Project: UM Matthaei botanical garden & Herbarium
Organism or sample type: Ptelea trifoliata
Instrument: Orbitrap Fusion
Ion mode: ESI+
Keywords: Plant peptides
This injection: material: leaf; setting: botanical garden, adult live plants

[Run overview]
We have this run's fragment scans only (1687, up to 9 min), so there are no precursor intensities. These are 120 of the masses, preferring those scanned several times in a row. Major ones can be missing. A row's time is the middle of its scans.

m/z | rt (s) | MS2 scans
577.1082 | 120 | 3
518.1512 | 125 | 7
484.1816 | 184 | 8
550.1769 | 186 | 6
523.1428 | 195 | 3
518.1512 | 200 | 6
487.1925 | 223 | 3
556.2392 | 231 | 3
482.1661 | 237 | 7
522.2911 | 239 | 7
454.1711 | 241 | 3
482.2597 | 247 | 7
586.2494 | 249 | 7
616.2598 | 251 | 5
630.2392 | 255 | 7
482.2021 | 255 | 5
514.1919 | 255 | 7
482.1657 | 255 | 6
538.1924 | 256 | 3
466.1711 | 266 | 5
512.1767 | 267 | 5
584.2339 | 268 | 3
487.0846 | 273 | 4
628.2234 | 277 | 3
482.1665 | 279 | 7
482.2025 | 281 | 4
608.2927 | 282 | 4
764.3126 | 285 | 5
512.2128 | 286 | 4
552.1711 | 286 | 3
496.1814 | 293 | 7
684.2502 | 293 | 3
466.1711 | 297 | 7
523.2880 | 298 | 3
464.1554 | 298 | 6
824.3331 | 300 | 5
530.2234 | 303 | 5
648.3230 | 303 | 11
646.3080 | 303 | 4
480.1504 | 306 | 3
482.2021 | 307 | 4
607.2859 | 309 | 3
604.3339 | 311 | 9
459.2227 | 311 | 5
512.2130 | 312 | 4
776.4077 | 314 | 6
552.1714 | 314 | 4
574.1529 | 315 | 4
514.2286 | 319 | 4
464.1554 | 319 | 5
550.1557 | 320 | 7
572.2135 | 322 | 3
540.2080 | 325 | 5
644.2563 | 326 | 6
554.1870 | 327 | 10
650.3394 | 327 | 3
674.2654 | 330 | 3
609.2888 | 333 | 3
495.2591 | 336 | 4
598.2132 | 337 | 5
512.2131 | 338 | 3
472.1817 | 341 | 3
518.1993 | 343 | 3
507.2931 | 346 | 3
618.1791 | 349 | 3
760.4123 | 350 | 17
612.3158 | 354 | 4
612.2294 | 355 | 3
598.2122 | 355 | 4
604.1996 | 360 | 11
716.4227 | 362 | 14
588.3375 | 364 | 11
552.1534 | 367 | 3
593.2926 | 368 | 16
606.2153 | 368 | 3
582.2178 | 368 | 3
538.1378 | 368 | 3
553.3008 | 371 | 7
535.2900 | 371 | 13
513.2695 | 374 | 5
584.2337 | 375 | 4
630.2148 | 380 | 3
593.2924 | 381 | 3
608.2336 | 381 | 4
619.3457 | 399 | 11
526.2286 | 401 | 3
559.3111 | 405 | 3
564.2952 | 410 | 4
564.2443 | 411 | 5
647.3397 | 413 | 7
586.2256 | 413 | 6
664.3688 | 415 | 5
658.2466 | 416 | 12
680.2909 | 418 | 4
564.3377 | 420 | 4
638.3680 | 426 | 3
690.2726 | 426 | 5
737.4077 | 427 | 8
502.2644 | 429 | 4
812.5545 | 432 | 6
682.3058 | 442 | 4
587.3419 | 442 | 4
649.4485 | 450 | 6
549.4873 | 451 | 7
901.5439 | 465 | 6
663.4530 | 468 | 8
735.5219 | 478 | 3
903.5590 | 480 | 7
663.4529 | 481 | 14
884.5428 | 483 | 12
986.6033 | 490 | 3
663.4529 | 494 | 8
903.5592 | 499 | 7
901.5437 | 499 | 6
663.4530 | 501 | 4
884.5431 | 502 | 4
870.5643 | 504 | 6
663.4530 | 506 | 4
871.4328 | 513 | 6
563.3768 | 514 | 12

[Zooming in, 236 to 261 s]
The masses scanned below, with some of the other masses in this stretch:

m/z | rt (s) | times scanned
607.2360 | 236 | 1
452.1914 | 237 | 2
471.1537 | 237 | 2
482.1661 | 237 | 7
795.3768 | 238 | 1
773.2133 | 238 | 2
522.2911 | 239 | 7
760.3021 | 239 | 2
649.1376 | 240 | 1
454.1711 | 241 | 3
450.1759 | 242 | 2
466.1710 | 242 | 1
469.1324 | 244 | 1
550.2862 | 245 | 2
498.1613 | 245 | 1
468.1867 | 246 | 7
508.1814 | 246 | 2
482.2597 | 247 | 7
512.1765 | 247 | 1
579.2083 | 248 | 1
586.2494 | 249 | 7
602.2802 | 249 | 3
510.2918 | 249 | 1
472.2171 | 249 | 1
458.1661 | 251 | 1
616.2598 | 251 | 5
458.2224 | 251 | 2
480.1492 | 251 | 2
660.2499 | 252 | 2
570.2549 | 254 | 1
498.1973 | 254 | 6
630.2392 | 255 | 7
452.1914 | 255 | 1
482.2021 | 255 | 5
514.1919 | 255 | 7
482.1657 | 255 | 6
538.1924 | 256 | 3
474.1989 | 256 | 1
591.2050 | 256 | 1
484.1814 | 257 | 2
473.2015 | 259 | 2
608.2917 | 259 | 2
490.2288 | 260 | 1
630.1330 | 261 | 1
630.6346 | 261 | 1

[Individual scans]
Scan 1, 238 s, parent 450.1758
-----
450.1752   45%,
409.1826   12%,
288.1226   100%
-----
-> Ion formula probably C22H28NO9+. (p = 0.83).
Fragment ions: 288.1226 C16H18NO4+; 450.1752 C22H28NO9+ precursor

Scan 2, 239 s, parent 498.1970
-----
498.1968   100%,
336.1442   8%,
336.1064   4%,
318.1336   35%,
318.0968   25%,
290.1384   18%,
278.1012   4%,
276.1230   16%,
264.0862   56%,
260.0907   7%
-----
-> Ion C23H32NO11+, likely [M+H]+ of C23H31NO11; structure open. (p = 0.98).
Fragment ions: 260.0907 C14H14NO4+; 264.0862 C13H14NO5+; 276.1230 C15H18NO4+; 278.1012 C14H16NO5+; 290.1384 C16H20NO4+; 318.0968 C16H16NO6+; 318.1336 C17H20NO5+; 336.1064 C16H18NO7+; 336.1442 C17H22NO6+; 498.1968 C23H32NO11+ precursor

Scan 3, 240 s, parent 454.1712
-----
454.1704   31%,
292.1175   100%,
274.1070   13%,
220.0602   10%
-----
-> Ion C21H28NO10+, likely [M+H]+ of C21H27NO10; structure open. (p = 0.90).
Fragment ions: 220.0602 C11H10NO4+; 274.1070 C15H16NO4+; 292.1175 C15H18NO5+; 454.1704 C21H28NO10+ precursor

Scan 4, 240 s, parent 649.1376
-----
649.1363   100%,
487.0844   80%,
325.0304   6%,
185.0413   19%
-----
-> Ion C27H30NaO17+, likely [M+Na]+ of C27H30O17; structure open. (p = 0.99). Likely class: Flavonoids.
Fragment ions: 185.0413 C6H10NaO5+; 487.0844 C21H20NaO12+; 649.1363 C27H30NaO17+ precursor
Chance of each structure for C27H30O17 [M+Na]+: q-Gal-glu, O=c1c(OC2OC(CO)C(O)C(O)C2O)c(-c2ccc(O)c(O)c2)oc2cc(OC3OC(CO)C(O)C(O)C3O)cc(O)c12 10%; Quercetin 7,4'-diglucoside, O=c1c(O)c(-c2ccc(OC3OC(CO)C(O)C(O)C3O)c(O)c2)oc2cc(OC3OC(CO)C(O)C(O)C3O)cc(O)c12 4%; Linocinamarin, O=c1c(OC2OC(CO)C(O)C(O)C2O)c(-c2ccc(O)cc2)oc2c(OC3OC(CO)C(O)C(O)C3O)c(O)cc(O)c12 4%; Quercetin-3,4'-O-di-beta-glucoside, O=c1c(OC2OC(CO)C(O)C(O)C2O)c(-c2ccc(OC3OC(CO)C(O)C(O)C3O)c(O)c2)oc2cc(O)cc(O)c12 3%; none of these 79%

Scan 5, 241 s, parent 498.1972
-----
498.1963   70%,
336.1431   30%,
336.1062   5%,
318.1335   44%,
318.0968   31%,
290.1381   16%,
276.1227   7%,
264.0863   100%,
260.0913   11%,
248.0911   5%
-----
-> Ion C23H32NO11+, likely [M+H]+ of C23H31NO11; structure open. (p = 0.97).
Fragment ions: 248.0911 C13H14NO4+; 260.0913 C14H14NO4+; 264.0863 C13H14NO5+; 276.1227 C15H18NO4+; 290.1381 C16H20NO4+; 318.0968 C16H16NO6+; 318.1335 C17H20NO5+; 336.1431 C17H22NO6+; 498.1963 C23H32NO11+ precursor

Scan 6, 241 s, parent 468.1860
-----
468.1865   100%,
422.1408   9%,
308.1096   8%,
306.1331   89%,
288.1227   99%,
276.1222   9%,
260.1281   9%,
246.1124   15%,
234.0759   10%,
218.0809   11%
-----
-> Ion C22H30NO10+, likely [M+H]+ of C22H29NO10; structure open. (p = 0.91). Likely class: Quinolines and derivatives.
Fragment ions: 218.0809 C12H12NO3+; 234.0759 C12H12NO4+; 246.1124 C14H16NO3+; 260.1281 C15H18NO3+; 276.1222 C15H18NO4+; 288.1227 C16H18NO4+; 306.1331 C16H20NO5+; 468.1865 C22H30NO10+ precursor

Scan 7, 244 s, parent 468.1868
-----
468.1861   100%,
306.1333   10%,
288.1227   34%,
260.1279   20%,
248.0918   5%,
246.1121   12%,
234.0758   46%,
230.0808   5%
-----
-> The ion is C22H30NO10+. (p = 1.00). Likely class: Quinolines and derivatives.
Fragment ions: 230.0808 C13H12NO3+; 234.0758 C12H12NO4+; 246.1121 C14H16NO3+; 248.0918 C13H14NO4+; 260.1279 C15H18NO3+; 288.1227 C16H18NO4+; 306.1333 C16H20NO5+; 468.1861 C22H30NO10+ precursor

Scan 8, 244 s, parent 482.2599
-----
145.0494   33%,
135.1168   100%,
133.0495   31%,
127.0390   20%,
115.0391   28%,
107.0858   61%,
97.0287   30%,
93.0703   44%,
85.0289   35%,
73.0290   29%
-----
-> Ion C21H40NO11+, likely [M+NH4]+ of C21H36O11; structure open. (p = 0.99). Likely class: Prenol lipids.
Fragment ions: 73.0290 C3H5O2+; 85.0289 C4H5O2+; 93.0703 C7H9+; 97.0287 C5H5O2+; 107.0858 C8H11+; 115.0391 C5H7O3+; 127.0390 C6H7O3+; 133.0495 C5H9O4+; 135.1168 C10H15+; 145.0494 C6H9O4+

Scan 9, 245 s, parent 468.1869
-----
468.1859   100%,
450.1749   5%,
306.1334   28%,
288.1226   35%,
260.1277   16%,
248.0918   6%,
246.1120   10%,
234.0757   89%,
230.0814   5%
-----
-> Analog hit: sec-o-Glucosylhamaudol | Cc1cc(=O)c2c(O)c3c(cc2o1)OC(C)(C)C(OC1OC(CO)C(O)C(O)C1O)C3 | [M+H]+ | delta +29.0265 | +CH3N. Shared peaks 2, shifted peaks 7. Formula C22H29NO10, [M+H]+. The link is tentative.
Fragment ions: 230.0814 C13H12NO3+; 234.0757 C12H12NO4+; 246.1120 C14H16NO3+; 248.0918 C13H14NO4+; 260.1277 C15H18NO3+; 288.1226 C16H18NO4+; 306.1334 C16H20NO5+; 468.1859 C22H30NO10+ precursor

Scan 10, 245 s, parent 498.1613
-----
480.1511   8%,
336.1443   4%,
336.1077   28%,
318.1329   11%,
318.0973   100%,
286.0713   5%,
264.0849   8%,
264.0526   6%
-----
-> Ion C22H28NO12+, likely [M+H]+ of C22H27NO12; structure open. (p = 0.72).
Fragment ions: 286.0713 C15H12NO5+; 318.0973 C16H16NO6+; 318.1329 C17H20NO5+; 336.1077 C16H18NO7+; 336.1443 C17H22NO6+; 480.1511 C22H26NO11+ (loss of H2O)

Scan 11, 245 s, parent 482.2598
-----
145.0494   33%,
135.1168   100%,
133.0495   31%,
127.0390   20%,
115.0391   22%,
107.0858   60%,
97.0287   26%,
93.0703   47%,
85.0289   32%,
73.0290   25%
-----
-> Ion C21H40NO11+, likely [M+NH4]+ of C21H36O11; structure open. (p = 1.00). Likely class: Prenol lipids.
Fragment ions: 73.0290 C3H5O2+; 85.0289 C4H5O2+; 93.0703 C7H9+; 97.0287 C5H5O2+; 107.0858 C8H11+; 115.0391 C5H7O3+; 127.0390 C6H7O3+; 133.0495 C5H9O4+; 135.1168 C10H15+; 145.0494 C6H9O4+

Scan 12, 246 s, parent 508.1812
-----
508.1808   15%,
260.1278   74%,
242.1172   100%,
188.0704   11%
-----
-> The ion is C24H30NO11+. (p = 0.98). Likely class: Quinolines and derivatives.
Fragment ions: 188.0704 C11H10NO2+; 242.1172 C15H16NO2+; 260.1278 C15H18NO3+; 508.1808 C24H30NO11+ precursor

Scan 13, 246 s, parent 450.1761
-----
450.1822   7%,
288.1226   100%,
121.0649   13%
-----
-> The ion is C22H28NO9+. (p = 0.91).
Fragment ions: 121.0649 C8H9O+; 288.1226 C16H18NO4+
Chance of each structure for C22H27NO9 [M+H]+: COc1ccc(CCC(=NO)c2c(O)cccc2OC2OC(CO)C(O)C(O)C2O)cc1 25%; COc1ccc(CNC(=O)c2cc(OC)ccc2OC2OC(CO)C(O)C(O)C2O)cc1 3%; none of these 72%

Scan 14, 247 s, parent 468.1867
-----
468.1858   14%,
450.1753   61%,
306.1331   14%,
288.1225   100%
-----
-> Ion C22H30NO10+, likely [M+H]+ of C22H29NO10; structure open. (p = 0.93). Likely class: Quinolines and derivatives.
Fragment ions: 288.1225 C16H18NO4+; 306.1331 C16H20NO5+; 450.1753 C22H28NO9+ (loss of H2O); 468.1858 C22H30NO10+ precursor

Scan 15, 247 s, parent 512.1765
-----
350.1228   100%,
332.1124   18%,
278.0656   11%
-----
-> The ion is C23H30NO12+. (p = 0.98).
Fragment ions: 278.0656 C13H12NO6+; 332.1124 C17H18NO6+; 350.1228 C17H20NO7+

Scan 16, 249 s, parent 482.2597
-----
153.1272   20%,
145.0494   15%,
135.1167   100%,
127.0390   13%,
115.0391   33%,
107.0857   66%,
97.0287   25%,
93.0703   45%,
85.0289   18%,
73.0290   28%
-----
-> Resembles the [M+NH4]+ spectrum of [(1S,5R)-6,6-Dimethylbicyclo[3.1.1]hept-2-en-2-yl]methyl 6-O-alpha-L-arabinopyranosyl-beta-D-glucopyranoside (CC1(C)C2CC=C(COC3OC(COC4OCC(O)C(O)C4O)C(O)C(O)C3O)C1C2, m/z 464.2490); the precursor differs by +H2O. 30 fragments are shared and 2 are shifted. Ion formula C21H40NO11+. The scaffold is a hypothesis.
Fragment ions: 73.0290 C3H5O2+; 85.0289 C4H5O2+; 93.0703 C7H9+; 97.0287 C5H5O2+; 107.0857 C8H11+; 115.0391 C5H7O3+; 127.0390 C6H7O3+; 135.1167 C10H15+; 145.0494 C6H9O4+; 153.1272 C10H17O+

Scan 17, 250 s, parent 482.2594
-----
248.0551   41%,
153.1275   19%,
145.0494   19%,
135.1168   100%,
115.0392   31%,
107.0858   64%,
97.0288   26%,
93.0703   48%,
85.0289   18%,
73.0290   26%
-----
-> The ion is C21H40NO11+. (p = 1.00). Likely class: Prenol lipids.
Fragment ions: 73.0290 C3H5O2+; 85.0289 C4H5O2+; 93.0703 C7H9+; 97.0288 C5H5O2+; 107.0858 C8H11+; 115.0392 C5H7O3+; 135.1168 C10H15+; 145.0494 C6H9O4+; 153.1275 C10H17O+; 248.0551 C12H10NO5+

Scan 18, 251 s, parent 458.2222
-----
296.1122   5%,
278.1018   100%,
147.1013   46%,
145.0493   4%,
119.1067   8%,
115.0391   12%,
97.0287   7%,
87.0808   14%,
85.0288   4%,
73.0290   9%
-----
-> Ion formula probably C18H36NO12+. A better scan would help confirm this.

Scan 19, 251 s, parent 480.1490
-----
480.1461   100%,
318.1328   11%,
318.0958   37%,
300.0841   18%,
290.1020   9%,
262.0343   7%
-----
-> Mass differences fit C6H10O5 to 318.0958, C6H12O6 to 300.0841. Tentative formulas, best first: C22H26NO11+ 0.83. If C22H26NO11+: fragment formulas: 318.1328 C17H20NO5+, 290.1020 C15H16NO5+, 262.0343 C12H8NO6+.

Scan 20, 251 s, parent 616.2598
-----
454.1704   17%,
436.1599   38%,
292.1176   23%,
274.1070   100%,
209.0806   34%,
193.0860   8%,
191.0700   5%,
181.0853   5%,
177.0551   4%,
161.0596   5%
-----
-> The ion is C28H42NO14+. (p = 0.94).
Fragment ions: 161.0596 C10H9O2+; 177.0551 C10H9O3+; 181.0853 C10H13O3+; 191.0700 C11H11O3+; 193.0860 C11H13O3+; 209.0806 C11H13O4+; 274.1070 C15H16NO4+; 292.1176 C15H18NO5+; 436.1599 C21H26NO9+; 454.1704 C21H28NO10+

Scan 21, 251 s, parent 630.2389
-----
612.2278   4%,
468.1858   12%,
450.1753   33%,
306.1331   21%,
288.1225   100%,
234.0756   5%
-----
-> The ion is C28H40NO15+. (p = 0.99). Likely class: Quinolines and derivatives.
Fragment ions: 234.0756 C12H12NO4+; 288.1225 C16H18NO4+; 306.1331 C16H20NO5+; 450.1753 C22H28NO9+; 468.1858 C22H30NO10+; 612.2278 C28H38NO14+ (loss of H2O)

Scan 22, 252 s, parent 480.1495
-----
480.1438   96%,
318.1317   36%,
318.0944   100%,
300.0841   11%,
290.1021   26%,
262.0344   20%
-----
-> No confident match or formula.

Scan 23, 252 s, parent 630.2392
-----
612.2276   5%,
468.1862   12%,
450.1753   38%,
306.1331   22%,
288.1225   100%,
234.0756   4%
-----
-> The ion is C28H40NO15+. (p = 0.99). Likely class: Quinolines and derivatives.
Fragment ions: 234.0756 C12H12NO4+; 288.1225 C16H18NO4+; 306.1331 C16H20NO5+; 450.1753 C22H28NO9+; 468.1862 C22H30NO10+; 612.2276 C28H38NO14+ (loss of H2O)

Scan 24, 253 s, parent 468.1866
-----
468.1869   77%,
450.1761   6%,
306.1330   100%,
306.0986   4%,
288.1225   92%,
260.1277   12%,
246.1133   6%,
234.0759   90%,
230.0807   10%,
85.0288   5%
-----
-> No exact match. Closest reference: sec-o-Glucosylhamaudol, Cc1cc(=O)c2c(O)c3c(cc2o1)OC(C)(C)C(OC1OC(CO)C(O)C(O)C1O)C3 ([M+H]+ 439.1599), shifted by +29.0265 (+CH3N). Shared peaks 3, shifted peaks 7. So [M+H]+ of C22H29NO10. Treat the relationship as a lead only.
Fragment ions: 85.0288 C4H5O2+; 234.0759 C12H12NO4+; 246.1133 C14H16NO3+; 260.1277 C15H18NO3+; 288.1225 C16H18NO4+; 306.1330 C16H20NO5+; 468.1869 C22H30NO10+ precursor

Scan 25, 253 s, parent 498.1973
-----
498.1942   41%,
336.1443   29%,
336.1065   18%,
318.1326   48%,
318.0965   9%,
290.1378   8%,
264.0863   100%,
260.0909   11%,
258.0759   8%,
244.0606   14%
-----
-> Ion C23H32NO11+, likely [M+H]+ of C23H31NO11; structure open. (p = 0.94).
Fragment ions: 244.0606 C13H10NO4+; 258.0759 C14H12NO4+; 260.0909 C14H14NO4+; 264.0863 C13H14NO5+; 290.1378 C16H20NO4+; 318.0965 C16H16NO6+; 318.1326 C17H20NO5+; 336.1065 C16H18NO7+; 336.1443 C17H22NO6+; 498.1942 C23H32NO11+ precursor

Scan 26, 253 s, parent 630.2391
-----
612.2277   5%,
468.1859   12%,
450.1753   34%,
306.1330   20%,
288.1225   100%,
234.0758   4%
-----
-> The ion is C28H40NO15+. (p = 0.99). Likely class: Quinolines and derivatives.
Fragment ions: 234.0758 C12H12NO4+; 288.1225 C16H18NO4+; 306.1330 C16H20NO5+; 450.1753 C22H28NO9+; 468.1859 C22H30NO10+; 612.2277 C28H38NO14+ (loss of H2O)

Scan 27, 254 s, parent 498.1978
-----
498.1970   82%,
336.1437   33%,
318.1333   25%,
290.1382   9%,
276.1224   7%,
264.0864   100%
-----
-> Ion C23H32NO11+, likely [M+H]+ of C23H31NO11; structure open. (p = 0.99).
Fragment ions: 264.0864 C13H14NO5+; 276.1224 C15H18NO4+; 290.1382 C16H20NO4+; 318.1333 C17H20NO5+; 336.1437 C17H22NO6+; 498.1970 C23H32NO11+ precursor

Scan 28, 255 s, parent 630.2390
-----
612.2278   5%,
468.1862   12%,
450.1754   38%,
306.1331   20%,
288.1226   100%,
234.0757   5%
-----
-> The ion is C28H40NO15+. (p = 0.99). Likely class: Quinolines and derivatives.
Fragment ions: 234.0757 C12H12NO4+; 288.1226 C16H18NO4+; 306.1331 C16H20NO5+; 450.1754 C22H28NO9+; 468.1862 C22H30NO10+; 612.2278 C28H38NO14+ (loss of H2O)

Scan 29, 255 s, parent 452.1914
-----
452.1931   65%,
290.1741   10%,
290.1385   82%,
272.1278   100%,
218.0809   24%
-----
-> Ion C22H30NO9+, likely [M+H]+ of C22H29NO9; structure open. (p = 0.94).
Fragment ions: 218.0809 C12H12NO3+; 272.1278 C16H18NO3+; 290.1385 C16H20NO4+; 290.1741 C17H24NO3+; 452.1931 C22H30NO9+ precursor

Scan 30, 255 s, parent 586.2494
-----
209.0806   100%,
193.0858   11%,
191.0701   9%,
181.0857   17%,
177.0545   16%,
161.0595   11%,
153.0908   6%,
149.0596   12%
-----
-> [M+NH4]+ of C27H36O13; a weak lead is Citrusin B, COc1cc(C(O)C(CO)Oc2c(OC)cc(C=CCO)cc2OC)ccc1OC1OC(CO)C(O)C(O)C1O or something close to it. (p = 0.52).
Fragment ions: 149.0596 C9H9O2+; 153.0908 C9H13O2+; 161.0595 C10H9O2+; 177.0545 C10H9O3+; 181.0857 C10H13O3+; 191.0701 C11H11O3+; 193.0858 C11H13O3+; 209.0806 C11H13O4+
Chance of each structure for C27H36O13 [M+NH4]+: Citrusin B, COc1cc(C(O)C(CO)Oc2c(OC)cc(C=CCO)cc2OC)ccc1OC1OC(CO)C(O)C(O)C1O 30%; Guaiacylglycerol beta-sinapyl ether 7-O-glucoside, COc1cc(C(OC2OC(CO)C(O)C(O)C2O)C(CO)Oc2c(OC)cc(C=CCO)cc2OC)ccc1O 11%; COc1cc(C(O)C(CO)Oc2c(OC)cc(C=CCOC3OC(CO)C(O)C(O)C3O)cc2OC)ccc1O 3%; none of these 56%

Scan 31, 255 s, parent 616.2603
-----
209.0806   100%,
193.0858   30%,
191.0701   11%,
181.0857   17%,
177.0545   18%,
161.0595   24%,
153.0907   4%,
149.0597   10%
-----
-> [M+NH4]+ of C28H38O14; a weak lead is COc1cc(C=CCO)cc(OC)c1OC(CO)C(O)c1cc(OC)c(OC2OC(CO)C(O)C(O)C2O)c(OC)c1 or something close to it. (p = 0.52). Likely class: Lignan glycosides.
Fragment ions: 149.0597 C9H9O2+; 153.0907 C9H13O2+; 161.0595 C10H9O2+; 177.0545 C10H9O3+; 181.0857 C10H13O3+; 191.0701 C11H11O3+; 193.0858 C11H13O3+; 209.0806 C11H13O4+
Chance of each structure for C28H38O14 [M+NH4]+: COc1cc(C=CCO)cc(OC)c1OC(CO)C(O)c1cc(OC)c(OC2OC(CO)C(O)C(O)C2O)c(OC)c1 11%; COc1cc(C(O)C(COC2OC(CO)C(O)C(O)C2O)Oc2c(OC)cc(C=CCO)cc2OC)cc(OC)c1O 9%; COc1cc(C(O)C(CO)Oc2c(OC)cc(C=CCOC3OC(CO)C(O)C(O)C3O)cc2OC)cc(OC)c1O 4%; COc1cc(C(O)C(COC2C(O)OC(CO)C(O)C2O)Oc2c(OC)cc(C=CCO)cc2OC)cc(OC)c1O 3%; none of these 73%

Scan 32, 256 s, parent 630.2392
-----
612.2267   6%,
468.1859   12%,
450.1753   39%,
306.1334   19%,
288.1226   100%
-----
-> The ion is C28H40NO15+. (p = 0.99). Likely class: Quinolines and derivatives.
Fragment ions: 288.1226 C16H18NO4+; 306.1334 C16H20NO5+; 450.1753 C22H28NO9+; 468.1859 C22H30NO10+; 612.2267 C28H38NO14+ (loss of H2O)

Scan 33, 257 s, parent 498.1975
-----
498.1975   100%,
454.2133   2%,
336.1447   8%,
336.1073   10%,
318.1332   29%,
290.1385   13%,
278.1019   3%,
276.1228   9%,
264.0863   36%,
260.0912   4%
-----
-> Ion C23H32NO11+, likely [M+H]+ of C23H31NO11; structure open. (p = 0.97).
Fragment ions: 260.0912 C14H14NO4+; 264.0863 C13H14NO5+; 276.1228 C15H18NO4+; 278.1019 C14H16NO5+; 290.1385 C16H20NO4+; 318.1332 C17H20NO5+; 336.1073 C16H18NO7+; 336.1447 C17H22NO6+; 498.1975 C23H32NO11+ precursor

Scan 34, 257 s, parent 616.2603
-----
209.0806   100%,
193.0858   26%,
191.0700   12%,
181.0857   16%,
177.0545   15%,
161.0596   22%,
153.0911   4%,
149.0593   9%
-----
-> [M+NH4]+ of C28H38O14; a weak lead is COc1cc(C=CCO)cc(OC)c1OC(CO)C(O)c1cc(OC)c(OC2OC(CO)C(O)C(O)C2O)c(OC)c1 or something close to it. (p = 0.52). Likely class: Lignan glycosides.
Fragment ions: 149.0593 C9H9O2+; 153.0911 C9H13O2+; 161.0596 C10H9O2+; 177.0545 C10H9O3+; 181.0857 C10H13O3+; 191.0700 C11H11O3+; 193.0858 C11H13O3+; 209.0806 C11H13O4+
Chance of each structure for C28H38O14 [M+NH4]+: COc1cc(C=CCO)cc(OC)c1OC(CO)C(O)c1cc(OC)c(OC2OC(CO)C(O)C(O)C2O)c(OC)c1 11%; COc1cc(C(O)C(COC2OC(CO)C(O)C(O)C2O)Oc2c(OC)cc(C=CCO)cc2OC)cc(OC)c1O 9%; COc1cc(C(O)C(CO)Oc2c(OC)cc(C=CCOC3OC(CO)C(O)C(O)C3O)cc2OC)cc(OC)c1O 4%; COc1cc(C(O)C(COC2C(O)OC(CO)C(O)C2O)Oc2c(OC)cc(C=CCO)cc2OC)cc(OC)c1O 3%; none of these 73%

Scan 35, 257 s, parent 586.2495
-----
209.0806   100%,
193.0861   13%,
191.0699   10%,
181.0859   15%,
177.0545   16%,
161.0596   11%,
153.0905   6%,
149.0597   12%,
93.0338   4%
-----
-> [M+NH4]+ of C27H36O13; a weak lead is Citrusin B, COc1cc(C(O)C(CO)Oc2c(OC)cc(C=CCO)cc2OC)ccc1OC1OC(CO)C(O)C(O)C1O or something close to it. (p = 0.52).
Fragment ions: 93.0338 C6H5O+; 149.0597 C9H9O2+; 153.0905 C9H13O2+; 161.0596 C10H9O2+; 177.0545 C10H9O3+; 181.0859 C10H13O3+; 191.0699 C11H11O3+; 193.0861 C11H13O3+; 209.0806 C11H13O4+
Chance of each structure for C27H36O13 [M+NH4]+: Citrusin B, COc1cc(C(O)C(CO)Oc2c(OC)cc(C=CCO)cc2OC)ccc1OC1OC(CO)C(O)C(O)C1O 30%; Guaiacylglycerol beta-sinapyl ether 7-O-glucoside, COc1cc(C(OC2OC(CO)C(O)C(O)C2O)C(CO)Oc2c(OC)cc(C=CCO)cc2OC)ccc1O 11%; COc1cc(C(O)C(CO)Oc2c(OC)cc(C=CCOC3OC(CO)C(O)C(O)C3O)cc2OC)ccc1O 3%; none of these 56%

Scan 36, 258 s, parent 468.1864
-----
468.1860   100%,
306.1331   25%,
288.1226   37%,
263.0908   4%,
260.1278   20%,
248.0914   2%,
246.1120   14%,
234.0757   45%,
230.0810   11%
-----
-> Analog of sec-o-Glucosylhamaudol (Cc1cc(=O)c2c(O)c3c(cc2o1)OC(C)(C)C(OC1OC(CO)C(O)C(O)C1O)C3); mass difference +29.0265, +CH3N. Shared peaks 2, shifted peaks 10. Ion C22H30NO10+, neutral C22H29NO10. The scaffold is a hypothesis.
Fragment ions: 230.0810 C13H12NO3+; 234.0757 C12H12NO4+; 246.1120 C14H16NO3+; 248.0914 C13H14NO4+; 260.1278 C15H18NO3+; 288.1226 C16H18NO4+; 306.1331 C16H20NO5+; 468.1860 C22H30NO10+ precursor

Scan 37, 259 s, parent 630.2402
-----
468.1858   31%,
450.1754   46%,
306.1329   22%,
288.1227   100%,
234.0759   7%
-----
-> Ion C28H40NO15+, likely [M+H]+ of C28H39NO15; structure open. (p = 0.97). Likely class: Quinolines and derivatives.
Fragment ions: 234.0759 C12H12NO4+; 288.1227 C16H18NO4+; 306.1329 C16H20NO5+; 450.1754 C22H28NO9+; 468.1858 C22H30NO10+

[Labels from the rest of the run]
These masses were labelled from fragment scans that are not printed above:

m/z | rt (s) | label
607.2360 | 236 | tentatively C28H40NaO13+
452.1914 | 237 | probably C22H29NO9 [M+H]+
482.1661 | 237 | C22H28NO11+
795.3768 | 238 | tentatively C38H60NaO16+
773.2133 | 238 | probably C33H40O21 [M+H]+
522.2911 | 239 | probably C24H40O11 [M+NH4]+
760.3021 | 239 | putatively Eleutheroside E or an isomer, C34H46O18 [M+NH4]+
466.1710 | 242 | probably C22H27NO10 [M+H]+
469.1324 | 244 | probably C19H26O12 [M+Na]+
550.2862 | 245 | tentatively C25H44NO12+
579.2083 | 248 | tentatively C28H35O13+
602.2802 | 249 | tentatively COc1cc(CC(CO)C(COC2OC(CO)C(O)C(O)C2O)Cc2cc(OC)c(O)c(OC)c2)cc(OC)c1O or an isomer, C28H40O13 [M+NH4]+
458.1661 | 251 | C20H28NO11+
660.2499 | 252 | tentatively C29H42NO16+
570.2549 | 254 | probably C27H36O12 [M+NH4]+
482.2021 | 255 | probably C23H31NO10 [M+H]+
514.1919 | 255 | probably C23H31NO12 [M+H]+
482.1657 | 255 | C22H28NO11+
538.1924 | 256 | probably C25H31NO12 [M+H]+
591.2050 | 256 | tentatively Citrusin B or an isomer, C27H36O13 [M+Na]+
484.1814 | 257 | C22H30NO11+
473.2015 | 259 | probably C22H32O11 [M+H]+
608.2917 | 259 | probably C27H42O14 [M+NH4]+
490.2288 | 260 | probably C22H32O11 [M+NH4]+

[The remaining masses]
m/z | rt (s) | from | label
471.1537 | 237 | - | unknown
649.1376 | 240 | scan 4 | probably C27H30O17 [M+Na]+
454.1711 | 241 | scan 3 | probably C21H27NO10 [M+H]+
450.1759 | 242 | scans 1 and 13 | tentatively C22H28NO9+
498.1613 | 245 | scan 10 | probably C22H27NO12 [M+H]+
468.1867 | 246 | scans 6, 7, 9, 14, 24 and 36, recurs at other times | probably C22H29NO10 [M+H]+ (perhaps background, or a peak's tail)
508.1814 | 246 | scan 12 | C24H30NO11+
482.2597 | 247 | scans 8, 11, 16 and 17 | probably C21H36O11 [M+NH4]+
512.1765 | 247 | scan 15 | C23H30NO12+
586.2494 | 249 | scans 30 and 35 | tentatively Citrusin B or an isomer, C27H36O13 [M+NH4]+
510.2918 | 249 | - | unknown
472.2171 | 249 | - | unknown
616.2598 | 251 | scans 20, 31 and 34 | tentatively COc1cc(C=CCO)cc(OC)c1OC(CO)C(O)c1cc(OC)c(OC2OC(CO)C(O)C(O)C2O)c(OC)c1 or an isomer, C28H38O14 [M+NH4]+
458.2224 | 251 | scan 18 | tentatively C18H36NO12+
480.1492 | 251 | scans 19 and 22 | unknown
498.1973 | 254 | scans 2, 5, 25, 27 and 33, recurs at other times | probably C23H31NO11 [M+H]+ (perhaps background, or a peak's tail)
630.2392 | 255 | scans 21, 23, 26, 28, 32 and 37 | probably C28H39NO15 [M+H]+
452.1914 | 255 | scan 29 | probably C22H29NO9 [M+H]+
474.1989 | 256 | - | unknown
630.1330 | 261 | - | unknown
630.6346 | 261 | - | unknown